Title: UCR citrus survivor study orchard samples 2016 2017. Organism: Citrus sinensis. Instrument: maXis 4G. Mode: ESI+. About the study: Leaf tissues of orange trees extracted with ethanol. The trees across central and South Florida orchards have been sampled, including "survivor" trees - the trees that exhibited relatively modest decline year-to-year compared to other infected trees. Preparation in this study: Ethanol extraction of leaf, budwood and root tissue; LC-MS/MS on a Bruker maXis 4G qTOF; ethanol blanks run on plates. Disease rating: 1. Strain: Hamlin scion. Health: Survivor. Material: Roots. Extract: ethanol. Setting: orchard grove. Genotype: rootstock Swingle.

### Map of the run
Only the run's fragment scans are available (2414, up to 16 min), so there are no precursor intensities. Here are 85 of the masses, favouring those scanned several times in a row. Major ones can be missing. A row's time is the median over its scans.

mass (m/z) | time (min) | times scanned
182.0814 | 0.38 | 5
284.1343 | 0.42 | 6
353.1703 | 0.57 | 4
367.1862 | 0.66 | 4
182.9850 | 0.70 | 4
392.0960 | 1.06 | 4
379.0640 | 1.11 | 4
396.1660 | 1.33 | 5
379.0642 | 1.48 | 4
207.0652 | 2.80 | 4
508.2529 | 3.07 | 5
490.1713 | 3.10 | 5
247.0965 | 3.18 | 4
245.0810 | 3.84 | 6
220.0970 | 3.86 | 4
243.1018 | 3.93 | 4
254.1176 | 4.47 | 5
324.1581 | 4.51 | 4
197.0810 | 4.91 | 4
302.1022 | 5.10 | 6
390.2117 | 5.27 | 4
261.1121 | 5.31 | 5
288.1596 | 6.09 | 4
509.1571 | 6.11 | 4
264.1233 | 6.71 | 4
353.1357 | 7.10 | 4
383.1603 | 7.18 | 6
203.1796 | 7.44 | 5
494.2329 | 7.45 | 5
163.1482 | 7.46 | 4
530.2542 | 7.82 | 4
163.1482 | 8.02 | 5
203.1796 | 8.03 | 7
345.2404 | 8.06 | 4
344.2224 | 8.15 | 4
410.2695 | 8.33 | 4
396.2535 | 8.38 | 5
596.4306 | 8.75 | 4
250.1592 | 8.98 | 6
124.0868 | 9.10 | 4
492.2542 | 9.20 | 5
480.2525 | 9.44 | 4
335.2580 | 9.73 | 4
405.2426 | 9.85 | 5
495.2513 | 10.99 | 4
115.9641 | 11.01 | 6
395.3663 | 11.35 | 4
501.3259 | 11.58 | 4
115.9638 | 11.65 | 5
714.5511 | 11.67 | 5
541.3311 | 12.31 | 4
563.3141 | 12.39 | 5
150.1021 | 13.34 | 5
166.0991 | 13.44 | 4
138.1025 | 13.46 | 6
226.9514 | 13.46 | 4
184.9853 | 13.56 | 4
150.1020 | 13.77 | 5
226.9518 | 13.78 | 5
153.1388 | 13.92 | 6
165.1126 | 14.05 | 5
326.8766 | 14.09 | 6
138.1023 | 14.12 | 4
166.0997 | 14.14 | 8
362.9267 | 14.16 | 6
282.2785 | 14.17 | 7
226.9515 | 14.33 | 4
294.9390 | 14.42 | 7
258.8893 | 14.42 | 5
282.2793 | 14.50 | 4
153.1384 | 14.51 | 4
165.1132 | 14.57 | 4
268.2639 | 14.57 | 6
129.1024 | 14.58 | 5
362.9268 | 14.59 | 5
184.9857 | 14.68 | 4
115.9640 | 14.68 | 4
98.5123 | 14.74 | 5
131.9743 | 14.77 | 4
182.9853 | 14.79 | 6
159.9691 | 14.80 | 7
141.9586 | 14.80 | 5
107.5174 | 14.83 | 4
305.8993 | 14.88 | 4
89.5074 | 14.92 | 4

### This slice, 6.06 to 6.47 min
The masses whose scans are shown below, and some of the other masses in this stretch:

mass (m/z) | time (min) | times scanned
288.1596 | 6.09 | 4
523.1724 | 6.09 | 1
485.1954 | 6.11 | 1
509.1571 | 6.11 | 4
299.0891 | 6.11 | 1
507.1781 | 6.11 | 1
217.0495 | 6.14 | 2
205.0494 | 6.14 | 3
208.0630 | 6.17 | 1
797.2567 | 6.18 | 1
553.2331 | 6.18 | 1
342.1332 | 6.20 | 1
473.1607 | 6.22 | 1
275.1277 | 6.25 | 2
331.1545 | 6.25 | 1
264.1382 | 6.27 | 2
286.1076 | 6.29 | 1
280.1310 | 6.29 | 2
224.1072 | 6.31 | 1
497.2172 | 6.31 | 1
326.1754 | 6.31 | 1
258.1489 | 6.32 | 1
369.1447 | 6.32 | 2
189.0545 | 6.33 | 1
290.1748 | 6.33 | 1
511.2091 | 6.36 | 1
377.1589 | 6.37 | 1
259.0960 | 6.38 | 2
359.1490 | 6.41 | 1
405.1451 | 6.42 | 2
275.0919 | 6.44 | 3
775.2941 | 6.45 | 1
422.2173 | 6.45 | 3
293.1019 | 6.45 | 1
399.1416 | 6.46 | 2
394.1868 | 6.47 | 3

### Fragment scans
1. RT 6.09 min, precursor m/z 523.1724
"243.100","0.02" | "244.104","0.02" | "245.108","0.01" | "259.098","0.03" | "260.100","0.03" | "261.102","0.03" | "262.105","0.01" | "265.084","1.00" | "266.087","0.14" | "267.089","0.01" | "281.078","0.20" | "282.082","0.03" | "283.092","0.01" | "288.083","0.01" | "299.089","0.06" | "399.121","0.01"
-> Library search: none. Tentative formulas, best first: C22H32N2NaO9S+ 0.47.

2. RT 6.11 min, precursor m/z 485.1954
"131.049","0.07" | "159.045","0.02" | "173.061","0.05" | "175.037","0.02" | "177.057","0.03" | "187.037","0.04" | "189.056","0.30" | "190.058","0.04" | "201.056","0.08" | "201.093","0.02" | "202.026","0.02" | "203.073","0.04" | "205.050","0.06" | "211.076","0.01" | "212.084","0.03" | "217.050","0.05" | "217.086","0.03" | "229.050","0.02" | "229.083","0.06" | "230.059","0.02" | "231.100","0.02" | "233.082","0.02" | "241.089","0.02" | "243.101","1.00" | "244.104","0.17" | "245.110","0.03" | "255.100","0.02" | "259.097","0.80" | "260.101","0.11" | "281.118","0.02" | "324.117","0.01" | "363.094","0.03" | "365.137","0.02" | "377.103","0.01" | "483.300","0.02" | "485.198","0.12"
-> Ion formula probably C30H29O6+. This scan alone may not settle the call.

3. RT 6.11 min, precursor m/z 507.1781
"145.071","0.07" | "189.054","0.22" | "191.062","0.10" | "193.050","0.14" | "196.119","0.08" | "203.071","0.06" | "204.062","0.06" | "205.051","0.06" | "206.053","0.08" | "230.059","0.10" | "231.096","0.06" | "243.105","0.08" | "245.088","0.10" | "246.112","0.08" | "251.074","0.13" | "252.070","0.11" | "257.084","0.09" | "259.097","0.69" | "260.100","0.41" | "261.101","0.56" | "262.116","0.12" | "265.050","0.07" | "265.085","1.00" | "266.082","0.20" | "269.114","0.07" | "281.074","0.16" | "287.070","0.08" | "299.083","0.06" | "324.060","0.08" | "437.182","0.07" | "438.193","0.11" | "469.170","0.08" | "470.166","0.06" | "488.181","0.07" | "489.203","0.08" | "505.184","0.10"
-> Ion formula probably C30H28NaO6+. This scan alone may not settle the call.

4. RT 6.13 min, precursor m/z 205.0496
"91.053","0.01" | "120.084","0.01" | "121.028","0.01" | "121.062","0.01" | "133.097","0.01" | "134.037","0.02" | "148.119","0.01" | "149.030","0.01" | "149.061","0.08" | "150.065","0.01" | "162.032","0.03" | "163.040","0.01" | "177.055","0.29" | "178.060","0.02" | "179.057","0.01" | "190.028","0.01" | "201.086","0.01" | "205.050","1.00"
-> Ion formula probably C11H9O4+. This scan alone may not settle the call.
Annotated peaks:
  177.055 C10H9O3+ (loss of CO)
  205.050 C11H9O4+ (precursor)

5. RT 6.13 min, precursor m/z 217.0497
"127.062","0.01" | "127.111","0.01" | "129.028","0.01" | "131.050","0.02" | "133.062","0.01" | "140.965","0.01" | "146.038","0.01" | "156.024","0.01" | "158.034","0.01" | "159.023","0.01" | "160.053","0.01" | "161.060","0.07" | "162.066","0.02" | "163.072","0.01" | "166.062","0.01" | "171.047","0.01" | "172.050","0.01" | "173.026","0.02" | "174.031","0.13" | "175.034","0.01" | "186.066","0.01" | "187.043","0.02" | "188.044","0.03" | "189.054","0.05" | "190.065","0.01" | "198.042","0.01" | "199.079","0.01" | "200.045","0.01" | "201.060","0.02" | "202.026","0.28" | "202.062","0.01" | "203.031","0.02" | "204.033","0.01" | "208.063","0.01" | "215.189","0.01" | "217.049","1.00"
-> C12H9O4+; most likely C12H8O4 as [M+H]+. No structure assigned. Likely class: Coumarins and derivatives. This scan alone may not settle the call.
Candidates for C12H8O4 [M+H]+, with the chance of each:
  methoxsalen, COc1c2occc2cc2ccc(=O)oc12, p=0.12
  4-methoxyfuro[2,3-f]chromen-7-one, COc1cc2oc(=O)ccc2c2occc12, p=0.09
  Bergapten, COc1c2ccoc2cc2oc(=O)ccc12, p=0.08
  Isobergaptene, COc1cc2occc2c2oc(=O)ccc12, p=0.08
  none of these, p=0.63
Annotated peaks:
  131.050 C9H7O+ (loss of C3H2O3)
  161.060 C10H9O2+ (loss of C2O2)
  174.031 C10H6O3+•
  189.054 C11H9O3+ (loss of CO)
  202.026 C11H6O4+•
  217.049 C12H9O4+ (precursor)

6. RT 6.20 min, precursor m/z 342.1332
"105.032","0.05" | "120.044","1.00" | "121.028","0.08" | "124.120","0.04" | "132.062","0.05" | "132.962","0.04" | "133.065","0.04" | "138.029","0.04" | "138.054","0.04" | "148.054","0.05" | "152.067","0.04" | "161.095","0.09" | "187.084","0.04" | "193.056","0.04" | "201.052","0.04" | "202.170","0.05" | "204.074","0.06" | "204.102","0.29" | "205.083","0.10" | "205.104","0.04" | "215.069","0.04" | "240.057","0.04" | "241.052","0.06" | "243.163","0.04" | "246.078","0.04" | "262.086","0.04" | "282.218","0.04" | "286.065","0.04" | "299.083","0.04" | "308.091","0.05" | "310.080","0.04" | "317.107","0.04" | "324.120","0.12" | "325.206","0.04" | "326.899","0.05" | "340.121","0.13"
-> C19H20NO5+; most likely C19H19NO5 as [M+H]+. No structure assigned. This scan alone may not settle the call.
Annotated peaks:
  120.044 C7H6NO+
  121.028 C7H5O2+
  133.065 C9H9O+
  204.102 C12H14NO2+ (loss of C7H6O3)

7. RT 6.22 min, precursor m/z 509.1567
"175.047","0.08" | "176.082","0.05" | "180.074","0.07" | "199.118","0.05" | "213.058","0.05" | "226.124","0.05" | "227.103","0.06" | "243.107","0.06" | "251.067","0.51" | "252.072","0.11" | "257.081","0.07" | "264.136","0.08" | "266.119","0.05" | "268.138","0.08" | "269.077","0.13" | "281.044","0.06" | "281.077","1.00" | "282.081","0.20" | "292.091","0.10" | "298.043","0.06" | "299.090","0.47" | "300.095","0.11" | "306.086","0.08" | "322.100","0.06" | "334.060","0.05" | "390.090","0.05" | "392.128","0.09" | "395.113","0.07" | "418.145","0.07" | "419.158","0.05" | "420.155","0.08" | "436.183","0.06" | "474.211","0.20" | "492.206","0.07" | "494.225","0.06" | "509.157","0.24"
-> Ion formula C29H26NaO7+; adduct and structure open. This scan alone may not settle the call.

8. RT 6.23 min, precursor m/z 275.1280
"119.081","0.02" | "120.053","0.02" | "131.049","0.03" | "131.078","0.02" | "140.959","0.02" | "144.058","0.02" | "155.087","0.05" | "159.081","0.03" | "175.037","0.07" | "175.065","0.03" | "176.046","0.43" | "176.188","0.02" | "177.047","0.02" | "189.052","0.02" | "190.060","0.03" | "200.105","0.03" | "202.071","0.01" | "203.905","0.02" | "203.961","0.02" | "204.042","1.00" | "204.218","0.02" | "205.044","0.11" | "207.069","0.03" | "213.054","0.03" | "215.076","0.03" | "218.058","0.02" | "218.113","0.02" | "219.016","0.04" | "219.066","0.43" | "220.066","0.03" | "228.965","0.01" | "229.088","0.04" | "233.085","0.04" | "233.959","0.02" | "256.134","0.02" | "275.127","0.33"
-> C16H19O4+; most likely C16H18O4 as [M+H]+. No structure assigned. This scan alone may not settle the call.
Candidates for C16H18O4 [M+H]+, with the chance of each:
  Coumurrayin, COc1cc(OC)c2ccc(=O)oc2c1CC=C(C)C, p=0.09
  O-Methylcedrelopsin, COc1cc2ccc(=O)oc2c(CC=C(C)C)c1OC, p=0.06
  5,6-dimethoxy-8-(3-methylbut-2-enyl)chromen-2-one, COc1cc(CC=C(C)C)c2oc(=O)ccc2c1OC, p=0.05
  6,7-dimethoxy-5-prenyl coumarin, COc1cc2oc(=O)ccc2c(CC=C(C)C)c1OC, p=0.03
  none of these, p=0.77
Annotated peaks:
  204.042 C11H8O4+•
  219.066 C12H11O4+ (loss of C4H8)
  275.127 C16H19O4+ (precursor)

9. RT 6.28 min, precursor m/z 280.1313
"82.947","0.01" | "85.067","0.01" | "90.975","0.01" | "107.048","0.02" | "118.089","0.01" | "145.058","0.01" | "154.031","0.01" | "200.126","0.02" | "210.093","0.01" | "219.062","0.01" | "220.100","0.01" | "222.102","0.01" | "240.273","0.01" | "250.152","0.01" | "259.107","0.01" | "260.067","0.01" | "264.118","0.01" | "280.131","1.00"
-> Ion formula C16H19NNaO2+; adduct and structure open. This ion alone may not settle the call.

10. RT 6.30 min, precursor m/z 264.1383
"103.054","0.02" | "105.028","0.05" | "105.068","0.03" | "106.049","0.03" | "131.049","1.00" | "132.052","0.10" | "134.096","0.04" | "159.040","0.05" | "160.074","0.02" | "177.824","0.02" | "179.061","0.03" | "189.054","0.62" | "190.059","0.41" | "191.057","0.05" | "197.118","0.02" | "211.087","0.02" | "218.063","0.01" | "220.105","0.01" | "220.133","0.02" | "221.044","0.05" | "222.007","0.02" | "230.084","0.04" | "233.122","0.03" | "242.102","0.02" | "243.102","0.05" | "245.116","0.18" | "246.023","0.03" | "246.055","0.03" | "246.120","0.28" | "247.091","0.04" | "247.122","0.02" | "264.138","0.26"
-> Ion formula C18H18NO+; adduct and structure open. This scan alone may not settle the call. Some main peaks are unassigned, so the spectrum may be mixed.

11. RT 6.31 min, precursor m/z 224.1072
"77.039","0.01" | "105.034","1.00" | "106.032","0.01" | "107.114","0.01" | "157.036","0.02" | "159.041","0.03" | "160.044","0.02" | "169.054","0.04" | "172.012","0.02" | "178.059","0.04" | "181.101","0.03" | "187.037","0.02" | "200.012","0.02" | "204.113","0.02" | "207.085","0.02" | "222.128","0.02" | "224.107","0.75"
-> Ion formula C15H14NO+; adduct and structure open. This scan alone may not settle the call.
Annotated peaks:
  105.034 C7H5O+ (loss of C8H9N)
  224.107 C15H14NO+ (precursor)

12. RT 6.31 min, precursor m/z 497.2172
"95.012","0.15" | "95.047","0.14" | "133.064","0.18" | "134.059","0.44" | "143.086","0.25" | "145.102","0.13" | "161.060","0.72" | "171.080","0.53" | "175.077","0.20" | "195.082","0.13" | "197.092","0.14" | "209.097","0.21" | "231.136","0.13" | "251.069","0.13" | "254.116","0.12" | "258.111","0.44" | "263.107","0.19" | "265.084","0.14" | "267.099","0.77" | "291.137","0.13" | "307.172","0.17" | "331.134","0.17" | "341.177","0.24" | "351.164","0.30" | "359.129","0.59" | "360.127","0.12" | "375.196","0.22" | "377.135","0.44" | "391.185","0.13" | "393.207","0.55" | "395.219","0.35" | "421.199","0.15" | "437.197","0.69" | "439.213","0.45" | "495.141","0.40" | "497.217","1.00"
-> Ion formula probably C28H33O8+. This scan alone may not settle the call.

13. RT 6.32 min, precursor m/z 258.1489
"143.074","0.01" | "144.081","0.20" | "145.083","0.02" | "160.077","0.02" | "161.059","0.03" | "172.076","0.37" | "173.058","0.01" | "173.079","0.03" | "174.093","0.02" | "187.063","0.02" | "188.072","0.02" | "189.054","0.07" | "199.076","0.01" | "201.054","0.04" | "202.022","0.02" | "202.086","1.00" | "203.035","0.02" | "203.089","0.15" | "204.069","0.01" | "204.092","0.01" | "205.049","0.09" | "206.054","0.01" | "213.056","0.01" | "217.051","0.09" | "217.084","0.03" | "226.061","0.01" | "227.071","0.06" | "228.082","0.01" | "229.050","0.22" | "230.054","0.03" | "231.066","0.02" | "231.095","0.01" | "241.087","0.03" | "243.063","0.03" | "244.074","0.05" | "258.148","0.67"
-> Ion formula probably C16H20NO2+. This scan alone may not settle the call.
Annotated peaks:
  144.081 C10H10N+ (loss of C6H10O2)
  172.076 C11H10NO+ (loss of C5H10O)
  202.086 C12H12NO2+ (loss of C4H8)
  258.148 C16H20NO2+ (precursor)

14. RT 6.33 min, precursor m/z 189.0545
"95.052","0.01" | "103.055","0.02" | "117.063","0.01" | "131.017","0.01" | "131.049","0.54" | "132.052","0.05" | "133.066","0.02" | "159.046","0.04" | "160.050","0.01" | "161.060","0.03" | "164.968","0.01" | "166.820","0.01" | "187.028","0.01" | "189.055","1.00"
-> Ion formula probably C11H9O3+. This scan alone may not settle the call.
Annotated peaks:
  131.049 C9H7O+ (loss of C2H2O2)
  161.060 C10H9O2+ (loss of CO)
  189.055 C11H9O3+ (precursor)

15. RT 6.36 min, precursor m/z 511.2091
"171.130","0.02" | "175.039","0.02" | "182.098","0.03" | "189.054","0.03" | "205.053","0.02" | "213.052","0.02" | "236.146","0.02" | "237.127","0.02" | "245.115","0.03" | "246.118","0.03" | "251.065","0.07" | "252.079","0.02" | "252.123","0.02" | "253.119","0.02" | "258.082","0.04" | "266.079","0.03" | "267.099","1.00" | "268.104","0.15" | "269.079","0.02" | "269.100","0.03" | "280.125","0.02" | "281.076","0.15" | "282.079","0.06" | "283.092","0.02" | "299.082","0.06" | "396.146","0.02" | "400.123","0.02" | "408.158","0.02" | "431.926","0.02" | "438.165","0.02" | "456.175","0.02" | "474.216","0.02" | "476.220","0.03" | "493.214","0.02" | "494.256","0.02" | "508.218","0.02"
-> C30H32NaO6+; most likely C15H16O3 as [2M+Na]+. No structure assigned. This ion alone may not settle the call.
Annotated peaks:
  267.099 C15H16NaO3+

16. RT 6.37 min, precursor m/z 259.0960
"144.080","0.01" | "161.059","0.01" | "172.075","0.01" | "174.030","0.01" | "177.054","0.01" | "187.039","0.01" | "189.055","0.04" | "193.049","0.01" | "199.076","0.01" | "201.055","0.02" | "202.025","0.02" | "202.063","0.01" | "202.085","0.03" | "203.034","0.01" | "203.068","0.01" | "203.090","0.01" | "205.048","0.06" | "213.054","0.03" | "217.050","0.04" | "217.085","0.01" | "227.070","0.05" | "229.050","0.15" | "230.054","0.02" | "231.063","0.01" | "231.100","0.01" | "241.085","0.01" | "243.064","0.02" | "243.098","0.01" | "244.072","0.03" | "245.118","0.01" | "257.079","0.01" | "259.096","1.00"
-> C15H15O4+; most likely C15H14O4 as [M+H]+. No structure assigned. Likely class: Coumarins and derivatives.
Candidates for C15H14O4 [M+H]+, with the chance of each:
  Xanthoxyletin, COc1c2c(cc3oc(=O)ccc13)OC(C)(C)C=C2, p=0.24
  5-Methoxyseselin, COc1cc2c(c3oc(=O)ccc13)C=CC(C)(C)O2, p=0.07
  none of these, p=0.69
Annotated peaks:
  161.059 C10H9O2+ (loss of C5H6O2)
  177.054 C10H9O3+ (loss of C5H6O)
  187.039 C11H7O3+ (loss of C4H8O)
  189.055 C11H9O3+ (loss of C4H6O)
  201.055 C12H9O3+ (loss of C3H6O)
  203.034 C11H7O4+ (loss of C4H8)
  213.054 C13H9O3+ (loss of C2H6O)
  217.050 C12H9O4+ (loss of C3H6)
  217.085 C13H13O3+ (loss of C2H2O)
  227.070 C14H11O3+ (loss of CH4O)
  229.050 C13H9O4+ (loss of C2H6)
  243.064 C14H11O4+ (loss of CH4)
  244.072 C14H12O4+•
  259.096 C15H15O4+ (precursor)

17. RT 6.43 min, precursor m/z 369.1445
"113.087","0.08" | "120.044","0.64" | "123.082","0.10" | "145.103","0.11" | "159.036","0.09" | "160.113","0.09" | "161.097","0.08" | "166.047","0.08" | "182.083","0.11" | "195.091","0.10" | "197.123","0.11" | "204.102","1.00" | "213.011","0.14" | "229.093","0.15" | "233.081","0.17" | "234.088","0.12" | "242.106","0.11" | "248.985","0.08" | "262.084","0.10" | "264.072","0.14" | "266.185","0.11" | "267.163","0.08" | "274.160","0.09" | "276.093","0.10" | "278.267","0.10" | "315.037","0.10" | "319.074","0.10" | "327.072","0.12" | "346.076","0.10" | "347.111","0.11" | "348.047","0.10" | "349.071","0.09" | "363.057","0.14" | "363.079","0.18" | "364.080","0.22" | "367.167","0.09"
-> Ion formula probably C20H21N2O5+.
Annotated peaks:
  120.044 C7H6NO+
  161.097 C11H13O+
  182.083 C12H10N2+•
  204.102 C12H14NO2+ (loss of C8H7NO3)
  233.081 C13H13O4+ (loss of C7H8N2O)
  242.106 C14H14N2O2+•

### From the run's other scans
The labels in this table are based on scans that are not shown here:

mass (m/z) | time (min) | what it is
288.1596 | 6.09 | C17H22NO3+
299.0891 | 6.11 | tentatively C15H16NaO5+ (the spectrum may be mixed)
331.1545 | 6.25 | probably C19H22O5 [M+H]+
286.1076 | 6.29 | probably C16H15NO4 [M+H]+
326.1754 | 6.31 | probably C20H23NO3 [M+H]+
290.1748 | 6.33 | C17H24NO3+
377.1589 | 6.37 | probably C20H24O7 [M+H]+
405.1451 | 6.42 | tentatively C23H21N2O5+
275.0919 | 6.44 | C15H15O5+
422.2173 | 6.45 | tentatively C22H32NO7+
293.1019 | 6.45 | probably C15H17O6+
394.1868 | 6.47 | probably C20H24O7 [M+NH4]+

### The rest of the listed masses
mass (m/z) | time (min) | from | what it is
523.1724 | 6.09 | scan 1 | unknown
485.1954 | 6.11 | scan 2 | tentatively C30H29O6+
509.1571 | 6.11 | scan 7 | probably C29H26NaO7+
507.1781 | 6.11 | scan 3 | tentatively C30H28NaO6+
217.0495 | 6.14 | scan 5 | probably C12H8O4 [M+H]+
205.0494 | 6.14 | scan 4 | tentatively C11H9O4+
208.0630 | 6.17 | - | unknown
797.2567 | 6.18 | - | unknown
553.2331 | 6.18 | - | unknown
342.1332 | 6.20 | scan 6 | probably C19H19NO5 [M+H]+
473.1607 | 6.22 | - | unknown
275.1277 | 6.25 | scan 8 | probably C16H18O4 [M+H]+
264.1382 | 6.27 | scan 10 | probably C18H18NO+ (the spectrum may be mixed)
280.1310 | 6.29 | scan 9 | probably C16H19NNaO2+
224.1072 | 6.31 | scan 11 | probably C15H14NO+
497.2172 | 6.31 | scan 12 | tentatively C28H33O8+
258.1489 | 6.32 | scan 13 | tentatively C16H20NO2+
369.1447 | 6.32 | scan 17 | tentatively C20H21N2O5+
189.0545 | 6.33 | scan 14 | tentatively C11H9O3+
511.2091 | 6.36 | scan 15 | probably C15H16O3 [2M+Na]+
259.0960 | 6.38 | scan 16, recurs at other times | probably C15H14O4 [M+H]+ (perhaps background, or a peak's tail)
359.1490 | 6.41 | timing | probably [M+H-H2O]+ of the molecule that gives 377.1589 (C20H24O7)
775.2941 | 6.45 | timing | probably [2M+Na]+ of the molecule that gives 377.1589 (C20H24O7)
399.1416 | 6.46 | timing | probably [M+Na]+ of the molecule that gives 394.1868 (C20H24O7)

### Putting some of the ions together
- At 6.37 min, 3 masses probably come from one molecule, C20H24O7: 377.1589 [M+H]+, 359.1490 [M+H-H2O]+ and 775.2941 [2M+Na]+.
- At 6.47 min, 2 masses probably come from one molecule, C20H24O7: 394.1868 [M+NH4]+ and 399.1416 [M+Na]+.